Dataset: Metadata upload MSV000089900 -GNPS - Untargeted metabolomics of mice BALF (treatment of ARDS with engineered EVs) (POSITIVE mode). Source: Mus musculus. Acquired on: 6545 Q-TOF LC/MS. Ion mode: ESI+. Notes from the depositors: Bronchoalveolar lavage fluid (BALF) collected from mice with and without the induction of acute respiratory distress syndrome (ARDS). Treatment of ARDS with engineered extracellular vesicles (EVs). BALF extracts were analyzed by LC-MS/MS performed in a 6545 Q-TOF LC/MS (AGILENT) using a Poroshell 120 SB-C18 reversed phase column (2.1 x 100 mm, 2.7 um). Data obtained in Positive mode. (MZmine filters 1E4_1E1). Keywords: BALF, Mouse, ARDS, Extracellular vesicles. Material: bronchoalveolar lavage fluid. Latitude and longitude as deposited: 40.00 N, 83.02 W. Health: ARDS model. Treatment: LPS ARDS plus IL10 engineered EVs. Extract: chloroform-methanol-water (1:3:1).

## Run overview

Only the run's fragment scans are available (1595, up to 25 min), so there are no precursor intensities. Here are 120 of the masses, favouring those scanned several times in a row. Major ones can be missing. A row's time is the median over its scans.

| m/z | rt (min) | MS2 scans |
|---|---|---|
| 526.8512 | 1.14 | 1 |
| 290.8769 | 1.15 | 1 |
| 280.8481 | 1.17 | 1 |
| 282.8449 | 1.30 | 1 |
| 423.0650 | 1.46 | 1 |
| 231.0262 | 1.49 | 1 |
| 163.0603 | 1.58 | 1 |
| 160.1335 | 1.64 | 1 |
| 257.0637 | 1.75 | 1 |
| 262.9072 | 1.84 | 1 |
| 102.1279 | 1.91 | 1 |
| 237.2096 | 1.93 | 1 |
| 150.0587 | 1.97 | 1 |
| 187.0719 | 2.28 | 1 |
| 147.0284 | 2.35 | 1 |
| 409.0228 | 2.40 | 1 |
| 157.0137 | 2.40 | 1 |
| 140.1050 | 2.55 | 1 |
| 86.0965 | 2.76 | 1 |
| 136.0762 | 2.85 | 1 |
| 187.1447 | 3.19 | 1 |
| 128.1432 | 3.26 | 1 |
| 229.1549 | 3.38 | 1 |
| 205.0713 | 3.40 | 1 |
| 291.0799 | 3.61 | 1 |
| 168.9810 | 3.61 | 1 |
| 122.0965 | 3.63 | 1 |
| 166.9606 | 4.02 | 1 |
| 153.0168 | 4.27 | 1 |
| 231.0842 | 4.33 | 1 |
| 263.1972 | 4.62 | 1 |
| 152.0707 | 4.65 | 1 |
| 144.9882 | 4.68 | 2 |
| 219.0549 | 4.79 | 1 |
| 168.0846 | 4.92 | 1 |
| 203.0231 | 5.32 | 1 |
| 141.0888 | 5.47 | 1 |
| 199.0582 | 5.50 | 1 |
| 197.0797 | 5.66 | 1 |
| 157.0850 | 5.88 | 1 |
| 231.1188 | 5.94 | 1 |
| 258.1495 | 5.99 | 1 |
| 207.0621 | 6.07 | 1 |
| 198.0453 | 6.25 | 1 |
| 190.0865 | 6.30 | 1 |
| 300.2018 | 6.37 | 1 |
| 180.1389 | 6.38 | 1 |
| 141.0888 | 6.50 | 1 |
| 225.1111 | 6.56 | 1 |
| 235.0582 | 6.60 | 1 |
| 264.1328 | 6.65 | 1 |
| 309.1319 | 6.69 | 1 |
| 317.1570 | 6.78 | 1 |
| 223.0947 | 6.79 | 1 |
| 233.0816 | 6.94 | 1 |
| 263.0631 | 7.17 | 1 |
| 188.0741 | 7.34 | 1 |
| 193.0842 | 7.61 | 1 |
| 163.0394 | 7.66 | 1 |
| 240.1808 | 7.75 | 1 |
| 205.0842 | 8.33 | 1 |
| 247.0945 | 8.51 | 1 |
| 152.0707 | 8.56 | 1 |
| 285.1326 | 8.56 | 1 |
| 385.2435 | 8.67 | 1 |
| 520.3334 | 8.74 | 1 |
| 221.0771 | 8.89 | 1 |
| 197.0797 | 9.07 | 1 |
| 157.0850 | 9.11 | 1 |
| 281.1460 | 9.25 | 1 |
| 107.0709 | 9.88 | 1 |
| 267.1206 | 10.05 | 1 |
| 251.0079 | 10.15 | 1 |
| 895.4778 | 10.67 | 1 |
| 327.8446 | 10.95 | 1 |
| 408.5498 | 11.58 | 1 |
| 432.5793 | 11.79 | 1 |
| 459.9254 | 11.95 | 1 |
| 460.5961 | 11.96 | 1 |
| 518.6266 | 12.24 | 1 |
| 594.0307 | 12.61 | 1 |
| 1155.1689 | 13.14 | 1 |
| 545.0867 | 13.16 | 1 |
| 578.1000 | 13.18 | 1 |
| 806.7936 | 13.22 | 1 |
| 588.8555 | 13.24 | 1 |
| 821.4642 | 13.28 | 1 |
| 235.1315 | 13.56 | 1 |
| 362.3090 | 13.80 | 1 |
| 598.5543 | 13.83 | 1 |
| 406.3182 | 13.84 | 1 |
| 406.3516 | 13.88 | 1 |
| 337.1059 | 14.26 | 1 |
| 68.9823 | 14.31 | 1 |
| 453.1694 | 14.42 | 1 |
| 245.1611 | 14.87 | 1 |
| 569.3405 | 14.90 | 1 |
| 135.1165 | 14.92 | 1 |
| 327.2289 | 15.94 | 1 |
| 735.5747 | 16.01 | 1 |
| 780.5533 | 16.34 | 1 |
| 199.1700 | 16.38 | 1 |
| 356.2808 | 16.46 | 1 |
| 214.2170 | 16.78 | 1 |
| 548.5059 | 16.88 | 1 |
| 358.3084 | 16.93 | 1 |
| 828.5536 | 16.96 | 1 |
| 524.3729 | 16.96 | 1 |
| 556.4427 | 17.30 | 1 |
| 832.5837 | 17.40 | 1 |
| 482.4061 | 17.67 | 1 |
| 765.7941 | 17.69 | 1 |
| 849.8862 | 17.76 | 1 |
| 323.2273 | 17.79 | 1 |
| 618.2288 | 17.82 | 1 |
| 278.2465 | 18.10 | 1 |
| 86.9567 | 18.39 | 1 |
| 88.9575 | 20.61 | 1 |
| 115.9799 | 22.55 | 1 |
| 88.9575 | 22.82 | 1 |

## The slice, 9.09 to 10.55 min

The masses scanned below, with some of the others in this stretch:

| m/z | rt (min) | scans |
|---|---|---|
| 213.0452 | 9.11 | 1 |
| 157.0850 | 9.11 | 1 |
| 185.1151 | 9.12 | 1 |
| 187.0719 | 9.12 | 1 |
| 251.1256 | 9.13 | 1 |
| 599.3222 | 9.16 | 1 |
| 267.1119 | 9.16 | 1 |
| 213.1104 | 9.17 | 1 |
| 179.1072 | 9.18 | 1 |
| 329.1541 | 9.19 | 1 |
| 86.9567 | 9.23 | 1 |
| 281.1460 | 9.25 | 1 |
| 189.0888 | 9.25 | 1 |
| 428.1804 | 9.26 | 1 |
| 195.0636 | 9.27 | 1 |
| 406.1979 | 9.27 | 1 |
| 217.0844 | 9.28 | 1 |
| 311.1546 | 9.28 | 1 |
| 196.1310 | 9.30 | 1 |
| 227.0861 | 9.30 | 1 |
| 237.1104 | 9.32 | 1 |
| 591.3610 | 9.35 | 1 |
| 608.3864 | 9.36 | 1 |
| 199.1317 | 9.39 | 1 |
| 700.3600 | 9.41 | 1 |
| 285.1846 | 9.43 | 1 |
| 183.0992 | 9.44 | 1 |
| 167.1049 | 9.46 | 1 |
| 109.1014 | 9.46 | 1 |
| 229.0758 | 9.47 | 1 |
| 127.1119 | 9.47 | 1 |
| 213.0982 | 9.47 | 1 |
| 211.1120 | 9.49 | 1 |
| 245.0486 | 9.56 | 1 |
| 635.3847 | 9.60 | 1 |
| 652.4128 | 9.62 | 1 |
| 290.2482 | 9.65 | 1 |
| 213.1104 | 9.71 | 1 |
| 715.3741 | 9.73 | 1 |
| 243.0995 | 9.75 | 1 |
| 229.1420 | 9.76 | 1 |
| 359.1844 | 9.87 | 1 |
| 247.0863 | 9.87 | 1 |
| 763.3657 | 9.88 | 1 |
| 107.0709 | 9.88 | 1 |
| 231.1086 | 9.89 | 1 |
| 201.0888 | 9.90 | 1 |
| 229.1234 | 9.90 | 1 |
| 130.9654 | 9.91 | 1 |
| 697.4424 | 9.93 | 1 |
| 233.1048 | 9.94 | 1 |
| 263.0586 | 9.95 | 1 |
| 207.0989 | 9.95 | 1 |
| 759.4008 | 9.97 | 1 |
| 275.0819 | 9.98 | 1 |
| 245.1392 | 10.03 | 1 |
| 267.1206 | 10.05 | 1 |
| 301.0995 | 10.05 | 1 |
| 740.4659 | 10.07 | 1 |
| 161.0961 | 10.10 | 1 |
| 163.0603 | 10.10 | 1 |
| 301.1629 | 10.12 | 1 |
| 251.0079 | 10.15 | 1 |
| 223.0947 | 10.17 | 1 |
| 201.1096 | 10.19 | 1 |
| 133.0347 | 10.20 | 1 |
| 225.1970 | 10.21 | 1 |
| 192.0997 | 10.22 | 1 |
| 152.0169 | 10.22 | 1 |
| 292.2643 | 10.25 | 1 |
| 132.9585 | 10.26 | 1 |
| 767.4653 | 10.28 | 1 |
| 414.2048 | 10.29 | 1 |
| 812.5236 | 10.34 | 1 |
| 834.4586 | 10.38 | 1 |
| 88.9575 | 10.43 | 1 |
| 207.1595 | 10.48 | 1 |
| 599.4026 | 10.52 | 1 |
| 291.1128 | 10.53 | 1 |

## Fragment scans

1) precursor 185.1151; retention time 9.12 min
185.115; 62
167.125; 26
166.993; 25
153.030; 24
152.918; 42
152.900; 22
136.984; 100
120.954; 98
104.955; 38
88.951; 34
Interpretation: Unknown.

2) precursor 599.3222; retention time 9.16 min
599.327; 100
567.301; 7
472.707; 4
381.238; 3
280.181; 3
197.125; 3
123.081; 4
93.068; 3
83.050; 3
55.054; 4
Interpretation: No annotation.

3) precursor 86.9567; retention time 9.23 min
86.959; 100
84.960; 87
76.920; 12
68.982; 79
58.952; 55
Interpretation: Reads as inorganic or metal-containing ion.

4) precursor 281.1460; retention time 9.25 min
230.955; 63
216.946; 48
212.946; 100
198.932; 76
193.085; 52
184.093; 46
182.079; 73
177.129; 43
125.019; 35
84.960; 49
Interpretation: Unknown.

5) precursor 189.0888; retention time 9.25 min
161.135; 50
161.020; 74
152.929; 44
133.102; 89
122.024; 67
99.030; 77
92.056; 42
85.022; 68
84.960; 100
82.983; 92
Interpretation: Not annotated.

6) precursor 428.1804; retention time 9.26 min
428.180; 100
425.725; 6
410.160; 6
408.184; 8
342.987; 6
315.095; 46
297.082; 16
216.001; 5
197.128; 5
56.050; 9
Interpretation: Likely formula C20H27N3O6 ([M+Na]+, ion C20H27N3NaO6+). This ion alone may not settle the call.
Peaks:
- 56.050 = C3H6N+
- 197.128 = C10H17N2O2+
- 315.095 = C14H16N2NaO5+
- 428.180 = C20H27N3NaO6+ (precursor)

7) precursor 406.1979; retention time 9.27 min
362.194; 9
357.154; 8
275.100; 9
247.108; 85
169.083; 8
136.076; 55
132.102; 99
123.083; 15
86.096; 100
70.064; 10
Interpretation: Elutes with scan 6, and together they fit one molecule, C20H27N3O6, as [M+Na]+ there and [M+H]+ here. So this ion is probably C20H28N3O6+.
Peaks:
- 70.064 = C4H8N+
- 86.096 = C5H12N+
- 132.102 = C6H14NO2+
- 136.076 = C8H10NO+
- 169.083 = C4H13N2O5+
- 247.108 = C13H15N2O3+

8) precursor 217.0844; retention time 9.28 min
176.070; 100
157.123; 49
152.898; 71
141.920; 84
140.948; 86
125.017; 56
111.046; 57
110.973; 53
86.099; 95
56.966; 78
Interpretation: Not annotated.

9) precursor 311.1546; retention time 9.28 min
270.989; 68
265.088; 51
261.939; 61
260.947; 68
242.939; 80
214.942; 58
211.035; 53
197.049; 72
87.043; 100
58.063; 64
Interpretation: Unassigned.

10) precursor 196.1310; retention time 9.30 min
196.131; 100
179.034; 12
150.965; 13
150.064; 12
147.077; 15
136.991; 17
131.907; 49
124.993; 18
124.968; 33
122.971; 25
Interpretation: The ion is C9H19NNaO2+. This ion alone may not settle the call.

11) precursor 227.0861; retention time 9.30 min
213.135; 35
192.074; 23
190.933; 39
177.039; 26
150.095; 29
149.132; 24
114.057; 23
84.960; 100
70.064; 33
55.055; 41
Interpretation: Unassigned.

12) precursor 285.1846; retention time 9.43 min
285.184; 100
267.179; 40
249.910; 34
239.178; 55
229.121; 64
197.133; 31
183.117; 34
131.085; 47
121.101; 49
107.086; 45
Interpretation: Tentative composition C19H25O2+.

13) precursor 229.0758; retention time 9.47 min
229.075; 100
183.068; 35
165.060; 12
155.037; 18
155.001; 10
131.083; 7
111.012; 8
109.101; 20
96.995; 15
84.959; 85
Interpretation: Reads as calcium adduct ion (CaC9H17O4+).

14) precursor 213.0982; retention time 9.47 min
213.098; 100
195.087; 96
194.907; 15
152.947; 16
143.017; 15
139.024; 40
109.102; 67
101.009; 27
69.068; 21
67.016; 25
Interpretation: Candidate ion formulas, none certain: C8H13N4O3+, score 0.68. If right, neutral C8H12N4O3, [M+H]+. If C8H13N4O3+: assigned ions: 195.087 C8H11N4O2+, 139.024 C4H3N4O2+. Mass differences fit H2O to 195.087.

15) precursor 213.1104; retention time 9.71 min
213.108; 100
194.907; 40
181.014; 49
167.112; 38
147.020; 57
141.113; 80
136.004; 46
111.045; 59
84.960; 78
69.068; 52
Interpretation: Unknown.

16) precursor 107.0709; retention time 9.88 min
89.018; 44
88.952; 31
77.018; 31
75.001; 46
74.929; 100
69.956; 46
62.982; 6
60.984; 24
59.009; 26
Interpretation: Tentative composition C4H11O3+. Much of the strong signal is not assigned to this ion.

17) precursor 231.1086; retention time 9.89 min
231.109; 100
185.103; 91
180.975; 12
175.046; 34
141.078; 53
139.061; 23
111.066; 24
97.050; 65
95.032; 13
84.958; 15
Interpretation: Mass differences fit CH2O2 to 185.103, C4H8 to 175.046.

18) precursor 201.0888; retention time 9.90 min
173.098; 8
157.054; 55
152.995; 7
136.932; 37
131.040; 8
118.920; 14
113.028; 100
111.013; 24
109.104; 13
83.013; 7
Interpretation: Tentative composition C11H14NaO2+. This ion alone may not settle the call. Much of the strong signal is not assigned to this ion.

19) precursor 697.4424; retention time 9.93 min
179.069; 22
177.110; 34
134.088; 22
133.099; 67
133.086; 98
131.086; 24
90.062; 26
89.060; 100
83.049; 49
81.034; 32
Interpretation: Not annotated.

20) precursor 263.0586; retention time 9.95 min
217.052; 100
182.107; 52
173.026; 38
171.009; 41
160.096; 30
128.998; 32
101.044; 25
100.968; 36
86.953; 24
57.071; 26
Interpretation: Mass differences fit CH2O2 to 217.052.

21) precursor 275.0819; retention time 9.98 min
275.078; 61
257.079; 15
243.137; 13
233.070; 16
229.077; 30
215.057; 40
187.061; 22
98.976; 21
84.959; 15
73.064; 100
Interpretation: Mass differences fit C2H2O to 233.070, CH2O2 to 229.077.

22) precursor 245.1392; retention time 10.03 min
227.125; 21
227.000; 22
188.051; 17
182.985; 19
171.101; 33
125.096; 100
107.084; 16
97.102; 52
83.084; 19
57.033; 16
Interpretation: Tentative composition C12H21O5+.
Peaks:
- 57.033 = C3H5O+
- 97.102 = C7H13+
- 125.096 = C8H13O+
- 171.101 = C9H15O3+ (loss of C3H6O2)
Candidates for C12H20O5 [M+H]+, with the chance of each:
- [(4S,5R)-2-acetyloxy-4,5,6-trimethyloxan-3-yl] acetate, CC(=O)OC1OC(C)C(C)C(C)C1OC(C)=O, p=4%
- CC(=O)OCC(C)C1OCC(OC(C)=O)C1C, p=4%
- none of these, p=92%

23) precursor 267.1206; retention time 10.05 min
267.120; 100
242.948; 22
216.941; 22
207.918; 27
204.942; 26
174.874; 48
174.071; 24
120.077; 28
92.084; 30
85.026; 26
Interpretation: Tentative composition C12H20NaO5+. This ion alone may not settle the call. Much of the strong signal is not assigned to this ion.

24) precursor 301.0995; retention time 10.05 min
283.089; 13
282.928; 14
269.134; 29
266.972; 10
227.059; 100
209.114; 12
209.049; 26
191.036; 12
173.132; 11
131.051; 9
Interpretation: Candidate ion formulas, none certain: C16H14FN2O3+, score 0.15. Mass differences fit H2O to 283.089.

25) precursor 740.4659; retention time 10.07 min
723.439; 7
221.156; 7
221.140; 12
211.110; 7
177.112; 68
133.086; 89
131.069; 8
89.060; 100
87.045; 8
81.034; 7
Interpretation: Tentatively HO-PEG16-OH, OCCOCCOCCOCCOCCOCCOCCOCCOCCOCCOCCOCCOCCOCCOCCOCCO (C32H66O17, [M+NH4]+).
Peaks:
- 81.034 = C5H5O+
- 87.045 = C4H7O2+
- 89.060 = C4H9O2+
- 133.086 = C6H13O3+
- 177.112 = C8H17O4+
- 221.140 = C10H21O5+
- 723.439 = C32H67O17+ (loss of NH3)
Candidates for C32H66O17 [M+NH4]+, with the chance of each:
- HO-PEG16-OH, OCCOCCOCCOCCOCCOCCOCCOCCOCCOCCOCCOCCOCCOCCOCCOCCO, p=65%
- none of these, p=35%

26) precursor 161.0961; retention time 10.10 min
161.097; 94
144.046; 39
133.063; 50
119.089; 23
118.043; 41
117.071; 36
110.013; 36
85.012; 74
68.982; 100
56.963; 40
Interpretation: Tentative composition C11H13O+. This scan alone may not settle the call. Much of the strong signal is not assigned to this ion.

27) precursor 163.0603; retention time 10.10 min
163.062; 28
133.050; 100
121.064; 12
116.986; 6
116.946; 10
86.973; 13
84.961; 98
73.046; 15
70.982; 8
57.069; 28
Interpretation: Tentative composition C6H11O5+.

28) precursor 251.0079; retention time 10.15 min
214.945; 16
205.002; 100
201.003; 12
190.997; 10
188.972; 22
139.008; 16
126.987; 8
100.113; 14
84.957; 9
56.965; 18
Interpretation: Reads as inorganic or metal-containing ion. This scan alone may not settle the call.

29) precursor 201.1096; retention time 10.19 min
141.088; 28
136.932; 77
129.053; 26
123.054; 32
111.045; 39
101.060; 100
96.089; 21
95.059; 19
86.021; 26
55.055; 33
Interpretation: The ion at 101.060 would be the monomer if this is a proton-bound dimer. Mass differences fit C2H4O2 to 141.088.

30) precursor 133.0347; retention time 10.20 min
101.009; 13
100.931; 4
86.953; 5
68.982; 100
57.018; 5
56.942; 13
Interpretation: Reads as magnesium adduct ion (MgC3H9O4+).

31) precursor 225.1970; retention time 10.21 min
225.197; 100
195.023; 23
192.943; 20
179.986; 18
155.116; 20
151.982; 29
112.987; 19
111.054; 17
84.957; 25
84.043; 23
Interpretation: Tentative composition C13H25N2O+. This scan alone may not settle the call. Much of the strong signal is not assigned to this ion.

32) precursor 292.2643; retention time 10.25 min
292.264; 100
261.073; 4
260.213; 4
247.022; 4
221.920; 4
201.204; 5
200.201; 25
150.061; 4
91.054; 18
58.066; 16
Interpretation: Likely formula C19H33NO ([M+H]+, ion C19H34NO+).
Peaks:
- 58.066 = C3H8N+
- 91.054 = C7H7+
- 200.201 = C12H26NO+ (loss of C7H8)
- 260.213 = C18H28O+•
- 292.264 = C19H34NO+ (precursor)

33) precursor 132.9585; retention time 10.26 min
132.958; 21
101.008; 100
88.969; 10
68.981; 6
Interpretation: Reads as inorganic or metal-containing ion. This scan alone may not settle the call.

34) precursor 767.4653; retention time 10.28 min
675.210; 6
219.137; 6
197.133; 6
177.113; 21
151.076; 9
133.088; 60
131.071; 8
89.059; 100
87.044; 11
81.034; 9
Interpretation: Likely HO-PEG17-OH, OCCOCCOCCOCCOCCOCCOCCOCCOCCOCCOCCOCCOCCOCCOCCOCCOCCO or a close isomer (C34H70O18, [M+H]+).
Peaks:
- 81.034 = C5H5O+
- 87.044 = C4H7O2+
- 89.059 = C4H9O2+
- 131.071 = C6H11O3+
- 151.076 = C9H11O2+
- 177.113 = C8H17O4+
- 197.133 = C15H17+
Candidates for C34H70O18 [M+H]+, with the chance of each:
- HO-PEG17-OH, OCCOCCOCCOCCOCCOCCOCCOCCOCCOCCOCCOCCOCCOCCOCCOCCOCCO, p=37%
- none of these, p=63%

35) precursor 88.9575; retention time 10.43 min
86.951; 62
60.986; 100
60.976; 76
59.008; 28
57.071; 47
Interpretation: Reads as inorganic or metal-containing ion.

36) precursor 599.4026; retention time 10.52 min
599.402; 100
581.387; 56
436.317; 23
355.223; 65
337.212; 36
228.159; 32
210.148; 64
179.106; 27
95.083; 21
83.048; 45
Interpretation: Likely formula C30H54N4O8 ([M+H]+, ion C30H55N4O8+). This scan alone may not settle the call.
Peaks:
- 83.048 = C5H7O+
- 179.106 = C11H15O2+
- 228.159 = C12H22NO3+
- 337.212 = C18H29N2O4+
- 355.223 = C18H31N2O5+
- 436.317 = C24H42N3O4+
- 599.402 = C30H55N4O8+ (precursor)
Candidates for C30H54N4O8 [M+H]+, with the chance of each:
- O=C(O)CCCCC(=O)NCCCCCCNC(=O)CCCCC(=O)NCCCCCCNC(=O)CCCCC(=O)O (in silico), p=11%
- O=C(O)CCCCCNC(=O)CCCCCNC(=O)CCCCCNC(=O)CCCCCNC(=O)CCCCC(=O)O, p=5%
- O=C(O)CCCCCNC(=O)CCCCCNC(=O)CCCCC(=O)NCCCCCC(=O)NCCCCCC(=O)O, p=3%
- none of these, p=81%

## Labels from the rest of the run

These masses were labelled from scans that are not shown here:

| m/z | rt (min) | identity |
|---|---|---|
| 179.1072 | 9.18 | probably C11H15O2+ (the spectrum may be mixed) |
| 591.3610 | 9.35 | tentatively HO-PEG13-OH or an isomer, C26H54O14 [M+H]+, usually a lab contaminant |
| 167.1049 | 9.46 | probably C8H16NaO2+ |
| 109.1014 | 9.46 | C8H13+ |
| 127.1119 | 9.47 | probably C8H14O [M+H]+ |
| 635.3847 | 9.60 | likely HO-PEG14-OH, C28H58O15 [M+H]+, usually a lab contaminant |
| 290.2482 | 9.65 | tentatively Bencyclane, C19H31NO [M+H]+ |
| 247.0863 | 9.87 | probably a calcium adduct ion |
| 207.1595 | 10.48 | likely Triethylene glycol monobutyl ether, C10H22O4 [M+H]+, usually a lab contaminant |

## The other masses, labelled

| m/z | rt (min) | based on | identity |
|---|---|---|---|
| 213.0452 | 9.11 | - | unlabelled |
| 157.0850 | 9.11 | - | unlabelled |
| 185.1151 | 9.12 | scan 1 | unlabelled |
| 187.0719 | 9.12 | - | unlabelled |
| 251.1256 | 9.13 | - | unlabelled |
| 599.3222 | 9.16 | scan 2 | unlabelled |
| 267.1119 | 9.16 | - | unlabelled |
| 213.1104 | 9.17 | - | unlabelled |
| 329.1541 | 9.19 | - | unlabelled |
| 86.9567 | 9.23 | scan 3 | probably an inorganic or metal-containing ion |
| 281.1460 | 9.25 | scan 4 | unlabelled |
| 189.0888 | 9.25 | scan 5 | unlabelled |
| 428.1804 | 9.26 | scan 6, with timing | probably [M+Na]+ of the molecule that gives 406.1979 (C20H27N3O6) |
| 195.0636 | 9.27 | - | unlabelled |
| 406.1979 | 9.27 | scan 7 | probably C20H27N3O6 [M+H]+ |
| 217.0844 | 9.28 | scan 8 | unlabelled |
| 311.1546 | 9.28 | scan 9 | unlabelled |
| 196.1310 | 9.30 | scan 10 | probably C9H19NNaO2+ |
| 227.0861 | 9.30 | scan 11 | unlabelled |
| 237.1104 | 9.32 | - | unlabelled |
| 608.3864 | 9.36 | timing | probably [M+NH4]+ of the molecule that gives 591.3610 (tentatively HO-PEG13-OH or an isomer), usually a lab contaminant |
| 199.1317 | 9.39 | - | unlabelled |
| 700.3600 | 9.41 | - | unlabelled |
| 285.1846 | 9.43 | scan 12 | tentatively C19H25O2+ |
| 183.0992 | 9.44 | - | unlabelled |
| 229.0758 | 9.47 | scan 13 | probably a calcium adduct ion |
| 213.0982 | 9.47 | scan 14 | unlabelled |
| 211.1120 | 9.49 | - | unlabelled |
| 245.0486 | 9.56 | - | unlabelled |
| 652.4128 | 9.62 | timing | probably [M+NH4]+ of the molecule that gives 635.3847 (likely HO-PEG14-OH), usually a lab contaminant |
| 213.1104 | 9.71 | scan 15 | unlabelled |
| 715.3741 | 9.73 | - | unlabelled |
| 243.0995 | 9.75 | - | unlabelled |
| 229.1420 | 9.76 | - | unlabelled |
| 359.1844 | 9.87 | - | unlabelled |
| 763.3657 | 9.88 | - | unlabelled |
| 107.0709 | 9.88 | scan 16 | tentatively C4H11O3+ (the spectrum may be mixed) |
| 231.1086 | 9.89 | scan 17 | unlabelled |
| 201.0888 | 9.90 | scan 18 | tentatively C11H14NaO2+ (the spectrum may be mixed) |
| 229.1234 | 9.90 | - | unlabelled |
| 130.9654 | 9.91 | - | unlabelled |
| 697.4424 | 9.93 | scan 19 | unlabelled |
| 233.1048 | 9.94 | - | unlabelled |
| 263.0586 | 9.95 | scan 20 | unlabelled |
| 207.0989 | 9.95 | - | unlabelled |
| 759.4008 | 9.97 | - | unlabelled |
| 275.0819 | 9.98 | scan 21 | unlabelled |
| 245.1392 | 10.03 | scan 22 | tentatively C12H21O5+ |
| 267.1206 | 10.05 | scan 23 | tentatively C12H20NaO5+ (the spectrum may be mixed) |
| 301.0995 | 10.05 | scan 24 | unlabelled |
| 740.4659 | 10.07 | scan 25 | tentatively HO-PEG16-OH, C32H66O17 [M+NH4]+, usually a lab contaminant |
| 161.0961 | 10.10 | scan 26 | tentatively C11H13O+ (the spectrum may be mixed) |
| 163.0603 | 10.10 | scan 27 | tentatively C6H11O5+ |
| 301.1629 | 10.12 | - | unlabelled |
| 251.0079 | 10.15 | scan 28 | probably an inorganic or metal-containing ion |
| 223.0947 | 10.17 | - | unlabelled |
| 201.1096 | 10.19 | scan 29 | unlabelled |
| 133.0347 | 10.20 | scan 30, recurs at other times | probably a magnesium adduct ion (perhaps background, or a peak's tail) |
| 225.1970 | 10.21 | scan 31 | tentatively C13H25N2O+ (the spectrum may be mixed) |
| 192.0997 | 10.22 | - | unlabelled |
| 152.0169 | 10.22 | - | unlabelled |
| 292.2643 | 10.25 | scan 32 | probably C19H33NO [M+H]+ |
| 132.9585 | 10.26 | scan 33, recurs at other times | probably an inorganic or metal-containing ion (perhaps background, or a peak's tail) |
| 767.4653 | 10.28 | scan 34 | likely HO-PEG17-OH or an isomer, C34H70O18 [M+H]+, usually a lab contaminant |
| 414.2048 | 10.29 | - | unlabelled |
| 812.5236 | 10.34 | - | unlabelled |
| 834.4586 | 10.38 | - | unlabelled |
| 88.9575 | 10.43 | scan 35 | probably an inorganic or metal-containing ion |
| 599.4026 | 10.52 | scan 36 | probably C30H54N4O8 [M+H]+ |
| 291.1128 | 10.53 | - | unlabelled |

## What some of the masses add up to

- At 9.27 min, 2 masses probably come from one molecule, C20H27N3O6: 406.1979 [M+H]+ and 428.1804 [M+Na]+.
- At 9.35 min, 2 masses probably come from one molecule, tentatively HO-PEG13-OH or an isomer (C26H54O14), usually a lab contaminant: 591.3610 [M+H]+ and 608.3864 [M+NH4]+.
- At 9.60 min, 2 masses probably come from one molecule, likely HO-PEG14-OH (C28H58O15), usually a lab contaminant: 635.3847 [M+H]+ and 652.4128 [M+NH4]+.